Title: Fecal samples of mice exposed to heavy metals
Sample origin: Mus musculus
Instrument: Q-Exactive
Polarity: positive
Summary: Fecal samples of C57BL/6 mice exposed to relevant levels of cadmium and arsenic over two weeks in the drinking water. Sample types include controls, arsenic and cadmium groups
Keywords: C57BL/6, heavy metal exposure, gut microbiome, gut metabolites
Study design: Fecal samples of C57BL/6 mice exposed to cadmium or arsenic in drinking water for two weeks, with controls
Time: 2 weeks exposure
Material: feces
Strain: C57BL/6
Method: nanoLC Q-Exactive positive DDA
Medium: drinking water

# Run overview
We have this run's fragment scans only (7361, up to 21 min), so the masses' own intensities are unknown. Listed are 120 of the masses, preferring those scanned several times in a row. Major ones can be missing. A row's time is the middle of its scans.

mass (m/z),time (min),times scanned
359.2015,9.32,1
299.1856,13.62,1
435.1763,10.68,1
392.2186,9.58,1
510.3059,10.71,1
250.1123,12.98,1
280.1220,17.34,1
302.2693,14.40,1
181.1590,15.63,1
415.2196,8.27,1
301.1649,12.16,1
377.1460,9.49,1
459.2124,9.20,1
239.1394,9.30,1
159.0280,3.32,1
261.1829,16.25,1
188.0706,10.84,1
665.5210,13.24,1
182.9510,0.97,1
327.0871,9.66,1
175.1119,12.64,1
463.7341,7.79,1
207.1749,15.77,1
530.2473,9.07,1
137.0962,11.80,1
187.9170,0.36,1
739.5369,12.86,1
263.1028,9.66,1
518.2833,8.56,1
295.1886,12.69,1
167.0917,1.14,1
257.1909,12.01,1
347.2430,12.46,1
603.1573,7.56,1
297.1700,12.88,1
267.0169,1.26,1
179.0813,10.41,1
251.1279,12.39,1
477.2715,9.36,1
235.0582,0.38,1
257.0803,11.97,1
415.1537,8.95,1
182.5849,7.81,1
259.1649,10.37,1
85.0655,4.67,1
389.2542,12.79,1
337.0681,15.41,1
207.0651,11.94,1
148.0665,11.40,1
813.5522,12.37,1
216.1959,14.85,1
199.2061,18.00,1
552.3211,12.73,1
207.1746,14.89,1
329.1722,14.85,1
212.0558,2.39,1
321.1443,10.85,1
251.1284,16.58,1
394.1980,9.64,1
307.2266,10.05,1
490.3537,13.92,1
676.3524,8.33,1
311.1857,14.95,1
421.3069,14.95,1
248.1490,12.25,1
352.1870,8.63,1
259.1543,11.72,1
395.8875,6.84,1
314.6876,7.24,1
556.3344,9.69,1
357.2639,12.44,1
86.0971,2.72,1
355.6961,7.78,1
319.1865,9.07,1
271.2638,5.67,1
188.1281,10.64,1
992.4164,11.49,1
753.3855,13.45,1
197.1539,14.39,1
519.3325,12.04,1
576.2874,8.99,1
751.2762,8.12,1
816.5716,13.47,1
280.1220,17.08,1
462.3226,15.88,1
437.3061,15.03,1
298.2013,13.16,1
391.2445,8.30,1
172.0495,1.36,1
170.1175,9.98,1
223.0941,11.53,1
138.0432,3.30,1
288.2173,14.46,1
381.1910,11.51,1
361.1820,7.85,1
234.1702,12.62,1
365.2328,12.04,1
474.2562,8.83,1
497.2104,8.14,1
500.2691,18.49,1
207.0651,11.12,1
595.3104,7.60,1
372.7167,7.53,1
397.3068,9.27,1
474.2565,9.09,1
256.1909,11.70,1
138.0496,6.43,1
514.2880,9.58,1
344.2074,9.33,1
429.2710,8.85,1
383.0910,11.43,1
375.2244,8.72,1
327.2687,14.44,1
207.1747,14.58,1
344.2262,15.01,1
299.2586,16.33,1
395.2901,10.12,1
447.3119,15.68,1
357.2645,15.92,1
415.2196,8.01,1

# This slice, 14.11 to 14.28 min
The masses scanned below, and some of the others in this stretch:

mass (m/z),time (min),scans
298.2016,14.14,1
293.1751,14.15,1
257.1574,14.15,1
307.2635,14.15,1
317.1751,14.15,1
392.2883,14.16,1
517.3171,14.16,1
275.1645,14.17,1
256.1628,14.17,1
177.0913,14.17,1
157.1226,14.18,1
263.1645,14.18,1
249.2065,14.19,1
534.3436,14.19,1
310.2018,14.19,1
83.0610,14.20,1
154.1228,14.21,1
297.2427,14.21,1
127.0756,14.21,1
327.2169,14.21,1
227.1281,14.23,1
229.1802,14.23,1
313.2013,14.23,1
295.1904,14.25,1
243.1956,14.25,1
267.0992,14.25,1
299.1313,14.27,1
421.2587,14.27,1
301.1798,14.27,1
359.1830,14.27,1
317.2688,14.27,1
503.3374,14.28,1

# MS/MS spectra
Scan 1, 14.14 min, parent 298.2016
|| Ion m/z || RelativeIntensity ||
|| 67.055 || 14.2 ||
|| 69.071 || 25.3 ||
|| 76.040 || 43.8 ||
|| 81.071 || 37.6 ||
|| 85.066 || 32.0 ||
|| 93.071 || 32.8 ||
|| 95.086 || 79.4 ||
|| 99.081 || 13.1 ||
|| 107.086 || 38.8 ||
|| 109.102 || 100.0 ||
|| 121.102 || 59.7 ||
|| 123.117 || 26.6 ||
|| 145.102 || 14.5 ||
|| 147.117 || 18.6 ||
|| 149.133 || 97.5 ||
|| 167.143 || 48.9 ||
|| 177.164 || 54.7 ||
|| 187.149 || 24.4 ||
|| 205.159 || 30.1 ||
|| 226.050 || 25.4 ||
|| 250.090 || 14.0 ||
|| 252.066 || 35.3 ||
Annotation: The ion is C16H28NO4+. Confidence 1.00.
Peak formulas, by exact mass: 67.055 = C5H7+; 69.071 = C5H9+; 76.040 = C2H6NO2+; 81.071 = C6H9+; 85.066 = C5H9O+; 93.071 = C7H9+; 95.086 = C7H11+; 99.081 = C6H11O+; 107.086 = C8H11+; 109.102 = C8H13+; 121.102 = C9H13+; 123.117 = C9H15+; 145.102 = C11H13+; 147.117 = C11H15+; 149.133 = C11H17+; 167.143 = C11H19O+; 177.164 = C13H21+; 187.149 = C14H19+; 205.159 = C14H21O+ loss of C2H7NO3

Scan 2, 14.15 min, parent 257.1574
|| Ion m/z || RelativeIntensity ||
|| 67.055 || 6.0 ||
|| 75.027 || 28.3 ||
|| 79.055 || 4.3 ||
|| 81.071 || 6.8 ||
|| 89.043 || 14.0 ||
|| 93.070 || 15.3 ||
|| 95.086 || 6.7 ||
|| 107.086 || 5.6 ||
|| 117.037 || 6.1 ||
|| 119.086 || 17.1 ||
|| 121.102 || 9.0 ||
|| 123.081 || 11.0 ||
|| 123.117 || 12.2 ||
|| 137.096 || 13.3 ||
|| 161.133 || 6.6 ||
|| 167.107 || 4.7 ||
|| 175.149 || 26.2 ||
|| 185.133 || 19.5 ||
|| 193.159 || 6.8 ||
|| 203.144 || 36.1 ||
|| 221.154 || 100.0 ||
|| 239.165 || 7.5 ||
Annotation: Tentative formulas, best first: C14H25O2S+, score 0.87. If C14H25O2S+: fragments: 221.154 C14H21O2+, 203.144 C14H19O+, 193.159 C13H21O+, 185.133 C14H17+, 175.149 C13H19+, 167.107 C10H15O2+, 161.133 C12H17+, 137.096 C9H13O+, 123.117 C9H15+, 123.081 C8H11O+, 121.102 C9H13+, 119.086 C9H11+, 117.037 C5H9OS+, 107.086 C8H11+, 95.086 C7H11+, 93.070 C7H9+, 89.043 C4H9S+, 81.071 C6H9+, 79.055 C6H7+, 75.027 C3H7S+, 67.055 C5H7+.

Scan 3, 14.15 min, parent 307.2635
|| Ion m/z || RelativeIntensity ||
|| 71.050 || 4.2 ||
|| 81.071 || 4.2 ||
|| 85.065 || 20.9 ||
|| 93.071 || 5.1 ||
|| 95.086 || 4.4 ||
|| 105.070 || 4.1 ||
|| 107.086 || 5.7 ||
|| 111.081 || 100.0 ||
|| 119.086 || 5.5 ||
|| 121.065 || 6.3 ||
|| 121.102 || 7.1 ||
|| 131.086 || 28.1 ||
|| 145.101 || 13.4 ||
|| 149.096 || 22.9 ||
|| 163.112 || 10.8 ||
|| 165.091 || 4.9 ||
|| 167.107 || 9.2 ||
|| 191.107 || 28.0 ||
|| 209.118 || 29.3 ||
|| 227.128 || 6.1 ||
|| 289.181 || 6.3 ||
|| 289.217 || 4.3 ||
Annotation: The ion is C20H35O2+. Confidence 0.96.
Peak formulas, by exact mass: 71.050 = C4H7O+; 81.071 = C6H9+; 85.065 = C5H9O+; 93.071 = C7H9+; 95.086 = C7H11+; 105.070 = C8H9+; 107.086 = C8H11+; 111.081 = C7H11O+; 119.086 = C9H11+; 121.065 = C8H9O+; 121.102 = C9H13+; 131.086 = C10H11+; 145.101 = C11H13+; 149.096 = C10H13O+; 163.112 = C11H15O+; 165.091 = C10H13O2+; 167.107 = C10H15O2+

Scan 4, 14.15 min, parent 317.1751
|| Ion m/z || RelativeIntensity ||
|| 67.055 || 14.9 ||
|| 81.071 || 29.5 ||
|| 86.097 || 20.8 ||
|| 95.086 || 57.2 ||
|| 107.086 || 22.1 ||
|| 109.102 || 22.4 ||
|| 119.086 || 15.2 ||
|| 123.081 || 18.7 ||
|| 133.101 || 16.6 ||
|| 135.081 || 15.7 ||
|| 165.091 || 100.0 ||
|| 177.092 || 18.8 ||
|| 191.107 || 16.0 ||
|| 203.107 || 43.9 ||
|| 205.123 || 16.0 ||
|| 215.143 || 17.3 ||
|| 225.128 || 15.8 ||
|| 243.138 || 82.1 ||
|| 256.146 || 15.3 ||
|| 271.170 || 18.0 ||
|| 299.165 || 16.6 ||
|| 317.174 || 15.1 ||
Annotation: Level 4: C19H24O4 | [M+H]+.
Peak formulas, by exact mass: 67.055 = C5H7+; 81.071 = C6H9+; 95.086 = C7H11+; 107.086 = C8H11+; 109.102 = C8H13+; 119.086 = C9H11+; 123.081 = C8H11O+; 133.101 = C10H13+; 135.081 = C9H11O+; 165.091 = C10H13O2+; 177.092 = C11H13O2+; 191.107 = C12H15O2+; 203.107 = C13H15O2+; 205.123 = C13H17O2+; 215.143 = C15H19O+; 225.128 = C16H17O+ loss of C3H8O3; 243.138 = C16H19O2+ loss of C3H6O2; 271.170 = C18H23O2+ loss of CH2O2; 299.165 = C19H23O3+ loss of H2O; 317.174 = precursor

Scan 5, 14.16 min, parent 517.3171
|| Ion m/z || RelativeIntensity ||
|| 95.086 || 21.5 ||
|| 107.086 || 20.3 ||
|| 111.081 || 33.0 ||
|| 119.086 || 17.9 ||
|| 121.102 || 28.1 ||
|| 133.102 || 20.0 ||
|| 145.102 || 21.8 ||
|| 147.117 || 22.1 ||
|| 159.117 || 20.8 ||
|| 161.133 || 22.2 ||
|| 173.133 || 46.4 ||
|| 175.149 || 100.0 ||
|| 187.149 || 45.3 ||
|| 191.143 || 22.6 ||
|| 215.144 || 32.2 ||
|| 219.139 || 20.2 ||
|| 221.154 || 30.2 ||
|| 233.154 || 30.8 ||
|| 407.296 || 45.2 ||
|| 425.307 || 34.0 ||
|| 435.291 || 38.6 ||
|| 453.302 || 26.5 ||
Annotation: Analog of ilexgeninA (CC1CCC2(C(=O)O)CCC3(C)C(=CCC4C5(C)CCC(O)C(C)(C(=O)O)C5CCC43C)C2C1(C)O); mass difference +13.9793, +O -H2. (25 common, 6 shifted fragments) That gives C30H44O7 ([M+H]+). The scaffold is a hypothesis.
Peak formulas, by exact mass: 95.086 = C7H11+; 107.086 = C8H11+; 119.086 = C9H11+; 121.102 = C9H13+; 133.102 = C10H13+; 145.102 = C11H13+; 147.117 = C11H15+; 159.117 = C12H15+; 161.133 = C12H17+; 173.133 = C13H17+; 175.149 = C13H19+; 187.149 = C14H19+; 191.143 = C13H19O+; 215.144 = C15H19O+; 219.139 = C14H19O2+; 221.154 = C14H21O2+; 233.154 = C15H21O2+; 407.296 = C28H39O2+; 435.291 = C29H39O3+; 453.302 = C29H41O4+ loss of CH2O2 + H2O

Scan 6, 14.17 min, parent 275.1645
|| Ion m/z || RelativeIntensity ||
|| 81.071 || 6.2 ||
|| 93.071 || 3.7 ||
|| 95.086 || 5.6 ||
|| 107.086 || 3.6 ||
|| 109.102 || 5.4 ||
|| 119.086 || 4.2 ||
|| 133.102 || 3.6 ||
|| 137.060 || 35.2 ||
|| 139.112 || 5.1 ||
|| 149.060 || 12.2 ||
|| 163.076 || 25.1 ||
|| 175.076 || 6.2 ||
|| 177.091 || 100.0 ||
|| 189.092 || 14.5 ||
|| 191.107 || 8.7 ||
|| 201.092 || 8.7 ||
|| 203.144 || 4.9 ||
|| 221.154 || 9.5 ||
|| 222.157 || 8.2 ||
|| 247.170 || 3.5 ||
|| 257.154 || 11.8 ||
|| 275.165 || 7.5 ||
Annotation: The ion is C17H23O3+. Confidence 1.00.
Peak formulas, by exact mass: 81.071 = C6H9+; 95.086 = C7H11+; 109.102 = C8H13+; 119.086 = C9H11+; 137.060 = C8H9O2+; 139.112 = C9H15O+; 149.060 = C9H9O2+; 163.076 = C10H11O2+; 175.076 = C11H11O2+; 177.091 = C11H13O2+ loss of C6H10O; 189.092 = C12H13O2+ loss of C5H10O; 191.107 = C12H15O2+ loss of C5H8O; 201.092 = C13H13O2+ loss of C4H10O; 203.144 = C14H19O+ loss of C3H4O2; 221.154 = C14H21O2+ loss of C3H2O; 257.154 = C17H21O2+ loss of H2O; 275.165 = precursor

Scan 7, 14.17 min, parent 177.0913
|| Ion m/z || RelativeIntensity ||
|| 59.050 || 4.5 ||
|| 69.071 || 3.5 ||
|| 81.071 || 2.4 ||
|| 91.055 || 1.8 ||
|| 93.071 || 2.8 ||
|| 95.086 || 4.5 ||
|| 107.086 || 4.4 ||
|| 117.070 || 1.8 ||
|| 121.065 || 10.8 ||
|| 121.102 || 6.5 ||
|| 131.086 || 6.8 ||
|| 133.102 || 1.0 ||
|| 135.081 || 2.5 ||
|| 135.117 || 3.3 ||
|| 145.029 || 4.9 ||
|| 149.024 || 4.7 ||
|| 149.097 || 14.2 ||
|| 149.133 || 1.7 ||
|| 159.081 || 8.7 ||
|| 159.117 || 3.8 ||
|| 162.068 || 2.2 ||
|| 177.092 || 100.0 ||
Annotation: The ion is C11H13O2+. Confidence 0.99.
Peak formulas, by exact mass: 59.050 = C3H7O+; 69.071 = C5H9+; 81.071 = C6H9+ loss of C5H4O2; 91.055 = C7H7+ loss of C4H6O2; 93.071 = C7H9+ loss of C4H4O2; 95.086 = C7H11+ loss of C4H2O2; 107.086 = C8H11+ loss of C3H2O2; 117.070 = C9H9+ loss of C2H4O2; 121.065 = C8H9O+ loss of C3H4O; 121.102 = C9H13+ loss of C2O2; 131.086 = C10H11+ loss of CH2O2; 133.102 = C10H13+ loss of CO2; 135.081 = C9H11O+ loss of C2H2O; 149.097 = C10H13O+ loss of CO; 159.081 = C11H11O+ loss of H2O; 162.068 = C10H10O2+•; 177.092 = precursor

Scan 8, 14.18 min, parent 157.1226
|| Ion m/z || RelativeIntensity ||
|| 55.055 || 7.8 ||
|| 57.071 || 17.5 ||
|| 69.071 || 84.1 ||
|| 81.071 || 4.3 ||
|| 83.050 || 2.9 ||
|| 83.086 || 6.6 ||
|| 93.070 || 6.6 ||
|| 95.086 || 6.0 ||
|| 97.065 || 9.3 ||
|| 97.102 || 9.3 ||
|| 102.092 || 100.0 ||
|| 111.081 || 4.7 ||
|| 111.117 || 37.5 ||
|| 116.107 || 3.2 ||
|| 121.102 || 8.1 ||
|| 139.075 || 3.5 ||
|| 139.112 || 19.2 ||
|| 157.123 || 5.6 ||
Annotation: Ion C9H17O2+, likely [M+H]+ of C9H16O2; structure open. Confidence 0.91.
Peak formulas, by exact mass: 55.055 = C4H7+; 57.071 = C4H9+; 69.071 = C5H9+ loss of C4H8O2; 81.071 = C6H9+ loss of C3H8O2; 83.086 = C6H11+ loss of C3H6O2; 93.070 = C7H9+; 95.086 = C7H11+ loss of C2H6O2; 97.065 = C6H9O+ loss of C3H8O; 97.102 = C7H13+ loss of C2H4O2; 111.081 = C7H11O+ loss of C2H6O; 111.117 = C8H15+ loss of CH2O2; 121.102 = C9H13+ loss of 2 H2O; 139.112 = C9H15O+ loss of H2O; 157.123 = precursor

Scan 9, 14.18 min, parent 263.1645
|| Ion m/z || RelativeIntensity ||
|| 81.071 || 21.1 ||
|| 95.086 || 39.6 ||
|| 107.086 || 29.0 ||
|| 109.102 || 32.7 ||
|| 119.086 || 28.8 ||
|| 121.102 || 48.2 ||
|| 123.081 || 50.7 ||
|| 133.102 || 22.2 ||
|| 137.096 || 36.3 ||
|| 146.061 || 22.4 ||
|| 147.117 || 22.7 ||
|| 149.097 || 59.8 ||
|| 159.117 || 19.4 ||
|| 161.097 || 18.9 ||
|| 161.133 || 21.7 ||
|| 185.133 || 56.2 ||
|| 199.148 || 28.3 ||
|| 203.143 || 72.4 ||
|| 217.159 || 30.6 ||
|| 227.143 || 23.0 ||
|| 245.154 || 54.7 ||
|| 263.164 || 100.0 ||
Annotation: The ion is C16H23O3+. Confidence 1.00.
Peak formulas, by exact mass: 81.071 = C6H9+; 95.086 = C7H11+; 107.086 = C8H11+; 109.102 = C8H13+; 119.086 = C9H11+; 121.102 = C9H13+; 123.081 = C8H11O+; 133.102 = C10H13+; 137.096 = C9H13O+; 147.117 = C11H15+; 149.097 = C10H13O+; 159.117 = C12H15+; 161.097 = C11H13O+; 161.133 = C12H17+; 185.133 = C14H17+ loss of C2H6O3; 199.148 = C15H19+ loss of CH2O2 + H2O; 203.143 = C14H19O+ loss of C2H4O2; 217.159 = C15H21O+ loss of CH2O2; 227.143 = C16H19O+ loss of 2 H2O; 245.154 = C16H21O2+ loss of H2O; 263.164 = precursor

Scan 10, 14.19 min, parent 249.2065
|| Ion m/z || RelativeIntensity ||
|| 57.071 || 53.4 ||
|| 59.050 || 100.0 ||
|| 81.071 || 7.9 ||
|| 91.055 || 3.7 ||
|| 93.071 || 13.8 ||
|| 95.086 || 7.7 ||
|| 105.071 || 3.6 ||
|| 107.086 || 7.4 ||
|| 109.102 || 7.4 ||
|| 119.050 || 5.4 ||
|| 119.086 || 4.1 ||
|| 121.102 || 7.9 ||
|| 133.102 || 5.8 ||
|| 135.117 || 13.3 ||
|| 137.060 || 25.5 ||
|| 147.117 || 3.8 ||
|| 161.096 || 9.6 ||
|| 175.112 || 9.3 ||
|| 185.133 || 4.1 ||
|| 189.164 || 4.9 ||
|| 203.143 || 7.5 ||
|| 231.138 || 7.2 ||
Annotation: Ion C13H29O4+, likely [M+H]+ of C13H28O4; structure open. Confidence 0.99.
Peak formulas, by exact mass: 57.071 = C4H9+; 59.050 = C3H7O+; 81.071 = C6H9+; 93.071 = C7H9+; 95.086 = C7H11+; 107.086 = C8H11+; 109.102 = C8H13+; 119.086 = C9H11+; 121.102 = C9H13+; 133.102 = C10H13+; 135.117 = C10H15+

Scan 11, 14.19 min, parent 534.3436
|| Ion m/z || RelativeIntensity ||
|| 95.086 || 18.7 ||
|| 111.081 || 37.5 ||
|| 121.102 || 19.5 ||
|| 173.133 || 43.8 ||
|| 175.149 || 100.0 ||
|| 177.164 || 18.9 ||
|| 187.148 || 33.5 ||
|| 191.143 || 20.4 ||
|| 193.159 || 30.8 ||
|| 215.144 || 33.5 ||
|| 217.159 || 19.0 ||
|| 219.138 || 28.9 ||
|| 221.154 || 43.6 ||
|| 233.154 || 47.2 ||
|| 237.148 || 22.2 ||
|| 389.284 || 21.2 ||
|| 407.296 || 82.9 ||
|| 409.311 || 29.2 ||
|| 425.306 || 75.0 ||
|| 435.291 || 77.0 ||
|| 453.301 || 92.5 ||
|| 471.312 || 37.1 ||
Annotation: Elutes with scan 5, and together they fit one molecule, C30H44O7, as [M+H]+ there and [M+NH4]+ here. The ion is then C30H48NO7+.
Peak formulas, by exact mass: 95.086 = C7H11+; 111.081 = C7H11O+; 121.102 = C9H13+; 173.133 = C13H17+; 175.149 = C13H19+; 177.164 = C13H21+; 187.148 = C14H19+; 191.143 = C13H19O+; 193.159 = C13H21O+; 215.144 = C15H19O+; 217.159 = C15H21O+; 219.138 = C14H19O2+; 221.154 = C14H21O2+; 233.154 = C15H21O2+; 389.284 = C28H37O+; 407.296 = C28H39O2+; 409.311 = C28H41O2+; 425.306 = C28H41O3+; 435.291 = C29H39O3+; 453.301 = C29H41O4+; 471.312 = C29H43O5+ loss of CH5NO2

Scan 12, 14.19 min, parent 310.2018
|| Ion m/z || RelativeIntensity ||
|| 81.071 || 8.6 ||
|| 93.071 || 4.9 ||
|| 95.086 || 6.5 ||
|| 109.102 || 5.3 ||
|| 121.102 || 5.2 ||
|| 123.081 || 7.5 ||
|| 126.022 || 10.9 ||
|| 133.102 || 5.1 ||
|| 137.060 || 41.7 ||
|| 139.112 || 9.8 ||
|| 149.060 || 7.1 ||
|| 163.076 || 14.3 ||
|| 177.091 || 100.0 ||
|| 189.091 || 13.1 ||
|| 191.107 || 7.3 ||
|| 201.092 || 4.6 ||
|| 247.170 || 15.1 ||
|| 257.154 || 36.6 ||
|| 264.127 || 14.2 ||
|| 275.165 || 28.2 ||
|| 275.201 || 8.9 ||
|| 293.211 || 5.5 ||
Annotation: Ion C17H28NO4+, likely [M+NH4]+ of C17H24O4; structure open. Confidence 0.99.
Possible structures for C17H24O4 [M+NH4]+ (probability): Cc1cc(O)cc2c1OC(C)(CCCC(C)C(=O)O)CC2 (0.28); Cc1cc(O)cc2c1OC(C)(CCC=C(CO)CO)CC2 (0.06); CCC(CC1(C)CCc2cc(O)c(C)c(C)c2O1)C(=O)O (0.05); Cc1c(O)cc2c(c1C)OC(C)(CCCCC(=O)O)CC2 (0.03); none of these (0.58)
Peak formulas, by exact mass: 81.071 = C6H9+; 93.071 = C7H9+; 95.086 = C7H11+; 109.102 = C8H13+; 121.102 = C9H13+; 123.081 = C8H11O+; 133.102 = C10H13+; 137.060 = C8H9O2+; 139.112 = C9H15O+; 149.060 = C9H9O2+; 163.076 = C10H11O2+; 177.091 = C11H13O2+; 191.107 = C12H15O2+; 247.170 = C16H23O2+ loss of CH5NO2; 257.154 = C17H21O2+ loss of 2 H2O + NH3; 275.165 = C17H23O3+ loss of H2O + NH3

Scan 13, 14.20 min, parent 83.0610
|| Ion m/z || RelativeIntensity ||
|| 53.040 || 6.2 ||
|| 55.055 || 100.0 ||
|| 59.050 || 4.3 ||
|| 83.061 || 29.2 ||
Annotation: Ion C4H7N2+, likely [M+H]+ of C4H6N2; structure open.

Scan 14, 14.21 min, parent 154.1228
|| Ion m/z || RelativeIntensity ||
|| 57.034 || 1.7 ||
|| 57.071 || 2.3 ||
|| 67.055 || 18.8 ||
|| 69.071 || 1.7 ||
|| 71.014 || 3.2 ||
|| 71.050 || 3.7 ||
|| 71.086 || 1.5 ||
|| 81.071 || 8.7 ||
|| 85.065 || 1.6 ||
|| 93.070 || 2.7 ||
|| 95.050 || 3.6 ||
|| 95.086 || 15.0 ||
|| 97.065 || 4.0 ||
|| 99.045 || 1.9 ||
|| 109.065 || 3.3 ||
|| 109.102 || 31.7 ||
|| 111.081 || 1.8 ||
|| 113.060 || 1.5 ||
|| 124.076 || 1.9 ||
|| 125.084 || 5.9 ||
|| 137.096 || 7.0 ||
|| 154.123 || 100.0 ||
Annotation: The ion is C9H16NO+. Confidence 0.99.
Peak formulas, by exact mass: 57.034 = C3H5O+ loss of C6H11N; 57.071 = C4H9+ loss of C5H7NO; 67.055 = C5H7+ loss of C4H9NO; 69.071 = C5H9+ loss of C4H7NO; 71.050 = C4H7O+ loss of C5H9N; 71.086 = C5H11+ loss of C4H5NO; 81.071 = C6H9+ loss of C3H7NO; 85.065 = C5H9O+ loss of C4H7N; 93.070 = C7H9+ loss of C2H7NO; 95.050 = C6H7O+ loss of C3H9N; 95.086 = C7H11+ loss of C2H5NO; 97.065 = C6H9O+ loss of C3H7N; 109.065 = C7H9O+ loss of C2H7N; 109.102 = C8H13+ loss of CH3NO; 111.081 = C7H11O+ loss of C2H5N; 124.076 = C7H10NO+ loss of C2H6; 137.096 = C9H13O+ loss of NH3; 154.123 = precursor

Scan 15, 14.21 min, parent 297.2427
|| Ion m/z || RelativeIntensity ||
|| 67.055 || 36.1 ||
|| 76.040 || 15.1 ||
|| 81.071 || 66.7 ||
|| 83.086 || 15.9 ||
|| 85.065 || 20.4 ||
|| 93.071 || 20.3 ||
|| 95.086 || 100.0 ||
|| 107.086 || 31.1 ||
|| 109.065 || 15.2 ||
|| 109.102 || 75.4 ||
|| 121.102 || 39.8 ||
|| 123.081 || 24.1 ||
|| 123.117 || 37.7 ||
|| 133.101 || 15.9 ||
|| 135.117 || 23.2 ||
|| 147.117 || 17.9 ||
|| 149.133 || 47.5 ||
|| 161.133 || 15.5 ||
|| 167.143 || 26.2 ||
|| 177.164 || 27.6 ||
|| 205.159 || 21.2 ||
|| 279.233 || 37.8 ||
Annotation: The ion is C18H33O3+. Confidence 1.00.
Peak formulas, by exact mass: 67.055 = C5H7+; 81.071 = C6H9+; 83.086 = C6H11+; 85.065 = C5H9O+; 93.071 = C7H9+; 95.086 = C7H11+; 107.086 = C8H11+; 109.065 = C7H9O+; 109.102 = C8H13+; 121.102 = C9H13+; 123.081 = C8H11O+; 123.117 = C9H15+; 133.101 = C10H13+; 135.117 = C10H15+; 147.117 = C11H15+; 149.133 = C11H17+; 161.133 = C12H17+; 167.143 = C11H19O+; 177.164 = C13H21+; 279.233 = C18H31O2+ loss of H2O

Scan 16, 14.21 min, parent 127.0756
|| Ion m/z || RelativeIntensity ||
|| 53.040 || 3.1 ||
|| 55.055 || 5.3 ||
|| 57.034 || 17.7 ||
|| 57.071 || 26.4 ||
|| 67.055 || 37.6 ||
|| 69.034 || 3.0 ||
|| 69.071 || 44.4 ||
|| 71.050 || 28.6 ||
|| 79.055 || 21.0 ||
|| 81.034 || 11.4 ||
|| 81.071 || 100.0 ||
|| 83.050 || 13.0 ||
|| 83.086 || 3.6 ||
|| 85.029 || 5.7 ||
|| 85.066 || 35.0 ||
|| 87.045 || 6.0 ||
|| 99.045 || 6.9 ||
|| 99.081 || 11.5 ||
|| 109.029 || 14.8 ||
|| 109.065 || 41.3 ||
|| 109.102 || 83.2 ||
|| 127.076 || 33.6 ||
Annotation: Ion C7H11O2+, likely [M+H]+ of C7H10O2; structure open. Confidence 0.87.
Peak formulas, by exact mass: 55.055 = C4H7+ loss of C3H4O2; 57.034 = C3H5O+ loss of C4H6O; 57.071 = C4H9+ loss of C3H2O2; 67.055 = C5H7+ loss of C2H4O2; 69.071 = C5H9+ loss of C2H2O2; 71.050 = C4H7O+ loss of C3H4O; 79.055 = C6H7+ loss of CH4O2; 81.034 = C5H5O+ loss of C2H6O; 81.071 = C6H9+ loss of CH2O2; 83.050 = C5H7O+ loss of C2H4O; 85.029 = C4H5O2+ loss of C3H6; 85.066 = C5H9O+ loss of C2H2O; 87.045 = C4H7O2+ loss of C3H4; 99.045 = C5H7O2+ loss of C2H4; 99.081 = C6H11O+ loss of CO; 109.065 = C7H9O+ loss of H2O; 127.076 = precursor

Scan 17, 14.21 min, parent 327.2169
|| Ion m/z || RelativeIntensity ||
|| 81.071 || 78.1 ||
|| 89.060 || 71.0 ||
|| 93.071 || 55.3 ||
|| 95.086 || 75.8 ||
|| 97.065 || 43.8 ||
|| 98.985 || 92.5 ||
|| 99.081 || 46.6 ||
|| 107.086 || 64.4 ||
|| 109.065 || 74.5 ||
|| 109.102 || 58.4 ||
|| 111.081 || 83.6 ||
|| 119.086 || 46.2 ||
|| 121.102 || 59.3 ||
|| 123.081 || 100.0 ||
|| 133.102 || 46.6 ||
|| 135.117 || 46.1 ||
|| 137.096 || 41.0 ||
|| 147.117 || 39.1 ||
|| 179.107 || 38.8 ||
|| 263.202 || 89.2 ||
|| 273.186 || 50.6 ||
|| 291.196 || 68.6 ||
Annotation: Tentative composition C18H31O5+. Confidence 0.86.
Peak formulas, by exact mass: 81.071 = C6H9+; 93.071 = C7H9+; 95.086 = C7H11+; 97.065 = C6H9O+; 99.081 = C6H11O+; 107.086 = C8H11+; 109.065 = C7H9O+; 109.102 = C8H13+; 111.081 = C7H11O+; 119.086 = C9H11+; 121.102 = C9H13+; 123.081 = C8H11O+; 133.102 = C10H13+; 135.117 = C10H15+; 137.096 = C9H13O+; 147.117 = C11H15+; 179.107 = C11H15O2+; 263.202 = C17H27O2+ loss of CH2O2 + H2O; 273.186 = C18H25O2+ loss of 3 H2O; 291.196 = C18H27O3+ loss of 2 H2O

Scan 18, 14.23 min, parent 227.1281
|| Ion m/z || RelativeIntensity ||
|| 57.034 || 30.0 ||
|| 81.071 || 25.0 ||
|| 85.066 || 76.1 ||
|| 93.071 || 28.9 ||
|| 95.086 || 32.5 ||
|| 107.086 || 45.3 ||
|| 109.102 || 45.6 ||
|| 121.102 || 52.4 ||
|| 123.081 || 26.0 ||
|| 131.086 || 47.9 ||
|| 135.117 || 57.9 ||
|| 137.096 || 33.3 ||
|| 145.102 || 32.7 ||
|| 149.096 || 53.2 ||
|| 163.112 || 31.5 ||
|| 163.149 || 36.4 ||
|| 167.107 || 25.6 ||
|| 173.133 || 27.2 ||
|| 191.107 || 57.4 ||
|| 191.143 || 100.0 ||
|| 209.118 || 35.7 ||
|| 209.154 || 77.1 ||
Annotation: Ion C12H19O4+, likely [M+H]+ of C12H18O4; structure open. Confidence 0.77.
Peak formulas, by exact mass: 57.034 = C3H5O+; 81.071 = C6H9+; 85.066 = C5H9O+; 93.071 = C7H9+; 95.086 = C7H11+; 107.086 = C8H11+; 109.102 = C8H13+; 121.102 = C9H13+; 123.081 = C8H11O+; 131.086 = C10H11+; 135.117 = C10H15+ loss of C2H4O4; 137.096 = C9H13O+ loss of C3H6O3; 145.102 = C11H13+; 149.096 = C10H13O+ loss of C2H6O3; 163.112 = C11H15O+ loss of CH2O2 + H2O; 167.107 = C10H15O2+ loss of C2H4O2; 191.107 = C12H15O2+ loss of 2 H2O; 209.118 = C12H17O3+ loss of H2O

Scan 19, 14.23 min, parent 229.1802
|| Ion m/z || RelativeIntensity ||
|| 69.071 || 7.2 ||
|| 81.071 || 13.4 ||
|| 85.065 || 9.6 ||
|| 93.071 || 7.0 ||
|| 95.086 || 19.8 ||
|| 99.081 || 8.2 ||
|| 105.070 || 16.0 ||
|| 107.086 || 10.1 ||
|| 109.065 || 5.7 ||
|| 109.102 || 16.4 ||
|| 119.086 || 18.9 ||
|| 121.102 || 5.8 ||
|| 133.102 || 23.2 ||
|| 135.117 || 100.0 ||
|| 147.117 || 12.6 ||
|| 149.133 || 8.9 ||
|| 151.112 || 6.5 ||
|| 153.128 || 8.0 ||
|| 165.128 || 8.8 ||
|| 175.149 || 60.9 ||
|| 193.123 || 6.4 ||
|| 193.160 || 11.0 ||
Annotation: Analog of 12-Hydroxy lauric acid (O=C(O)CCCCCCCCCCCO); mass difference +12.0000, +C. 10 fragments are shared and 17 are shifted. Likely C13H24O3, observed as [M+H]+. The scaffold is a hypothesis.
Peak formulas, by exact mass: 69.071 = C5H9+; 81.071 = C6H9+; 85.065 = C5H9O+; 93.071 = C7H9+; 95.086 = C7H11+; 99.081 = C6H11O+; 105.070 = C8H9+; 107.086 = C8H11+; 109.065 = C7H9O+; 109.102 = C8H13+; 119.086 = C9H11+; 121.102 = C9H13+; 133.102 = C10H13+; 135.117 = C10H15+; 147.117 = C11H15+; 151.112 = C10H15O+; 175.149 = C13H19+ loss of 3 H2O; 193.160 = C13H21O+ loss of 2 H2O

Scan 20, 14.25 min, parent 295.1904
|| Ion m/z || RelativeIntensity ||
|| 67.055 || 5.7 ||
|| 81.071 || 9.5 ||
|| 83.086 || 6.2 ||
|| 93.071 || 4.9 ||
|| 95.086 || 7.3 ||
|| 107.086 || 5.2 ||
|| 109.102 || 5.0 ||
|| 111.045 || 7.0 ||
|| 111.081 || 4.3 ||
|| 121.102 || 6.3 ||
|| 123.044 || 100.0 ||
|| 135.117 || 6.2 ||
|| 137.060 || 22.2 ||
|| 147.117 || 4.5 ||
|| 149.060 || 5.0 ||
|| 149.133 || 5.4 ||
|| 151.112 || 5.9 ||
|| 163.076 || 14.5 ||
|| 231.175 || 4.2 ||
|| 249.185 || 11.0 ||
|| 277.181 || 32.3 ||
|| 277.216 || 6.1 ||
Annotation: Ion C17H27O4+, likely [M+H]+ of C17H26O4; structure open. Confidence 0.89.
Possible structures for C17H26O4 [M+H]+ (probability): O=C(O)CCCCCCCCCCc1cc(O)cc(O)c1 (in silico) (0.17); 11-(3,4-dihydroxyphenyl)undecanoic acid, O=C(O)CCCCCCCCCCc1ccc(O)c(O)c1 (0.08); none of these (0.75)
Peak formulas, by exact mass: 67.055 = C5H7+; 81.071 = C6H9+; 83.086 = C6H11+; 93.071 = C7H9+; 95.086 = C7H11+; 107.086 = C8H11+; 109.102 = C8H13+; 111.045 = C6H7O2+; 111.081 = C7H11O+; 121.102 = C9H13+; 123.044 = C7H7O2+; 135.117 = C10H15+; 137.060 = C8H9O2+; 147.117 = C11H15+; 149.060 = C9H9O2+; 149.133 = C11H17+; 151.112 = C10H15O+; 163.076 = C10H11O2+; 231.175 = C16H23O+ loss of CH2O2 + H2O; 249.185 = C16H25O2+ loss of CH2O2; 277.181 = C17H25O3+ loss of H2O

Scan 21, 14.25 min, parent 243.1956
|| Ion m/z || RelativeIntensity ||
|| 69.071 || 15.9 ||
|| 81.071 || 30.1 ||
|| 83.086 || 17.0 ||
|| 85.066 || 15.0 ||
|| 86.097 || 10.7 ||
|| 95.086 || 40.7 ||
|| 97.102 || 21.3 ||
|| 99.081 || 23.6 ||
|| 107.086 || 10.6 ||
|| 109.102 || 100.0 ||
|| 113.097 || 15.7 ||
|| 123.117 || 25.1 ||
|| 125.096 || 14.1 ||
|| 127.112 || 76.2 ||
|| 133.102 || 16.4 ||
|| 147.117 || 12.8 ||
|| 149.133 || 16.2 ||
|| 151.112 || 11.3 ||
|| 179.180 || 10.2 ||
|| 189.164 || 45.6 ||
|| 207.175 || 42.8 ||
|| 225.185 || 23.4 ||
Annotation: Precursor loses H2O to 225.185, 2 H2O to 207.175, 3 H2O to 189.164, CH2O2 + H2O to 179.180. Fragments with one fitting formula: 123.117 C9H15+, 113.097 C7H13O+, 109.102 C8H13+, 99.081 C6H11O+, 97.102 C7H13+, 95.086 C7H11+, 85.066 C5H9O+, 83.086 C6H11+, 81.071 C6H9+, 69.071 C5H9+.

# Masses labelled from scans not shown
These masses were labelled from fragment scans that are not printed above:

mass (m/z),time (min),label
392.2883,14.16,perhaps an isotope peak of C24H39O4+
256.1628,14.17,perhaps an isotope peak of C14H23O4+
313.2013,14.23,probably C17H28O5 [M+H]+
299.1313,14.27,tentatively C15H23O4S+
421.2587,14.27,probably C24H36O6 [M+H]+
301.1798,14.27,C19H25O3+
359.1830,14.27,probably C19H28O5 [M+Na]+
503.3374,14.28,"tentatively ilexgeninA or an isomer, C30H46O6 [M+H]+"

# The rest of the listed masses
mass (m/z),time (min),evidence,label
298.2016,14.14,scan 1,C16H28NO4+
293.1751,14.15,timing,probably [M+H]+ of the molecule that gives 310.2018 (C17H24O4)
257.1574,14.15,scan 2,unknown
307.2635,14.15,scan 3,C20H35O2+
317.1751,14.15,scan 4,probably C19H24O4 [M+H]+
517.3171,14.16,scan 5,probably C30H44O7 [M+H]+
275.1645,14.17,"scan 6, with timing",probably [M+H-H2O]+ of the molecule that gives 310.2018 (C17H24O4)
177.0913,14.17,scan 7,C11H13O2+
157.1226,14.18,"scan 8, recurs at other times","probably C9H16O2 [M+H]+ (perhaps background, or a peak's tail)"
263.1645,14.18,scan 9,C16H23O3+
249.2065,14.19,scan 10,probably C13H28O4 [M+H]+
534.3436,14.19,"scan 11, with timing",probably [M+NH4]+ of the molecule that gives 517.3171 (C30H44O7)
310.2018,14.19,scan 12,probably C17H24O4 [M+NH4]+
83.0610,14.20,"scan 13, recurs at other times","probably C4H6N2 [M+H]+ (perhaps background, or a peak's tail)"
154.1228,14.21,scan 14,C9H16NO+
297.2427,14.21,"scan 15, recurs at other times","C18H33O3+ (perhaps background, or a peak's tail)"
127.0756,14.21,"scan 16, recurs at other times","probably C7H10O2 [M+H]+ (perhaps background, or a peak's tail)"
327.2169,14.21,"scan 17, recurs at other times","tentatively C18H31O5+ (perhaps background, or a peak's tail)"
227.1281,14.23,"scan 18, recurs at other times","probably C12H18O4 [M+H]+ (perhaps background, or a peak's tail)"
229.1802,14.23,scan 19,probably C13H24O3 [M+H]+
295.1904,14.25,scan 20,probably C17H26O4 [M+H]+
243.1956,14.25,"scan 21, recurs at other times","unknown (perhaps background, or a peak's tail)"
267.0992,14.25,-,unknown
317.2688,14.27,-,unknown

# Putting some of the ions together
- At 14.16 min, 2 masses probably come from one molecule, C30H44O7: 517.3171 [M+H]+ and 534.3436 [M+NH4]+.
- At 14.19 min, 3 masses probably come from one molecule, C17H24O4: 310.2018 [M+NH4]+, 293.1751 [M+H]+ and 275.1645 [M+H-H2O]+.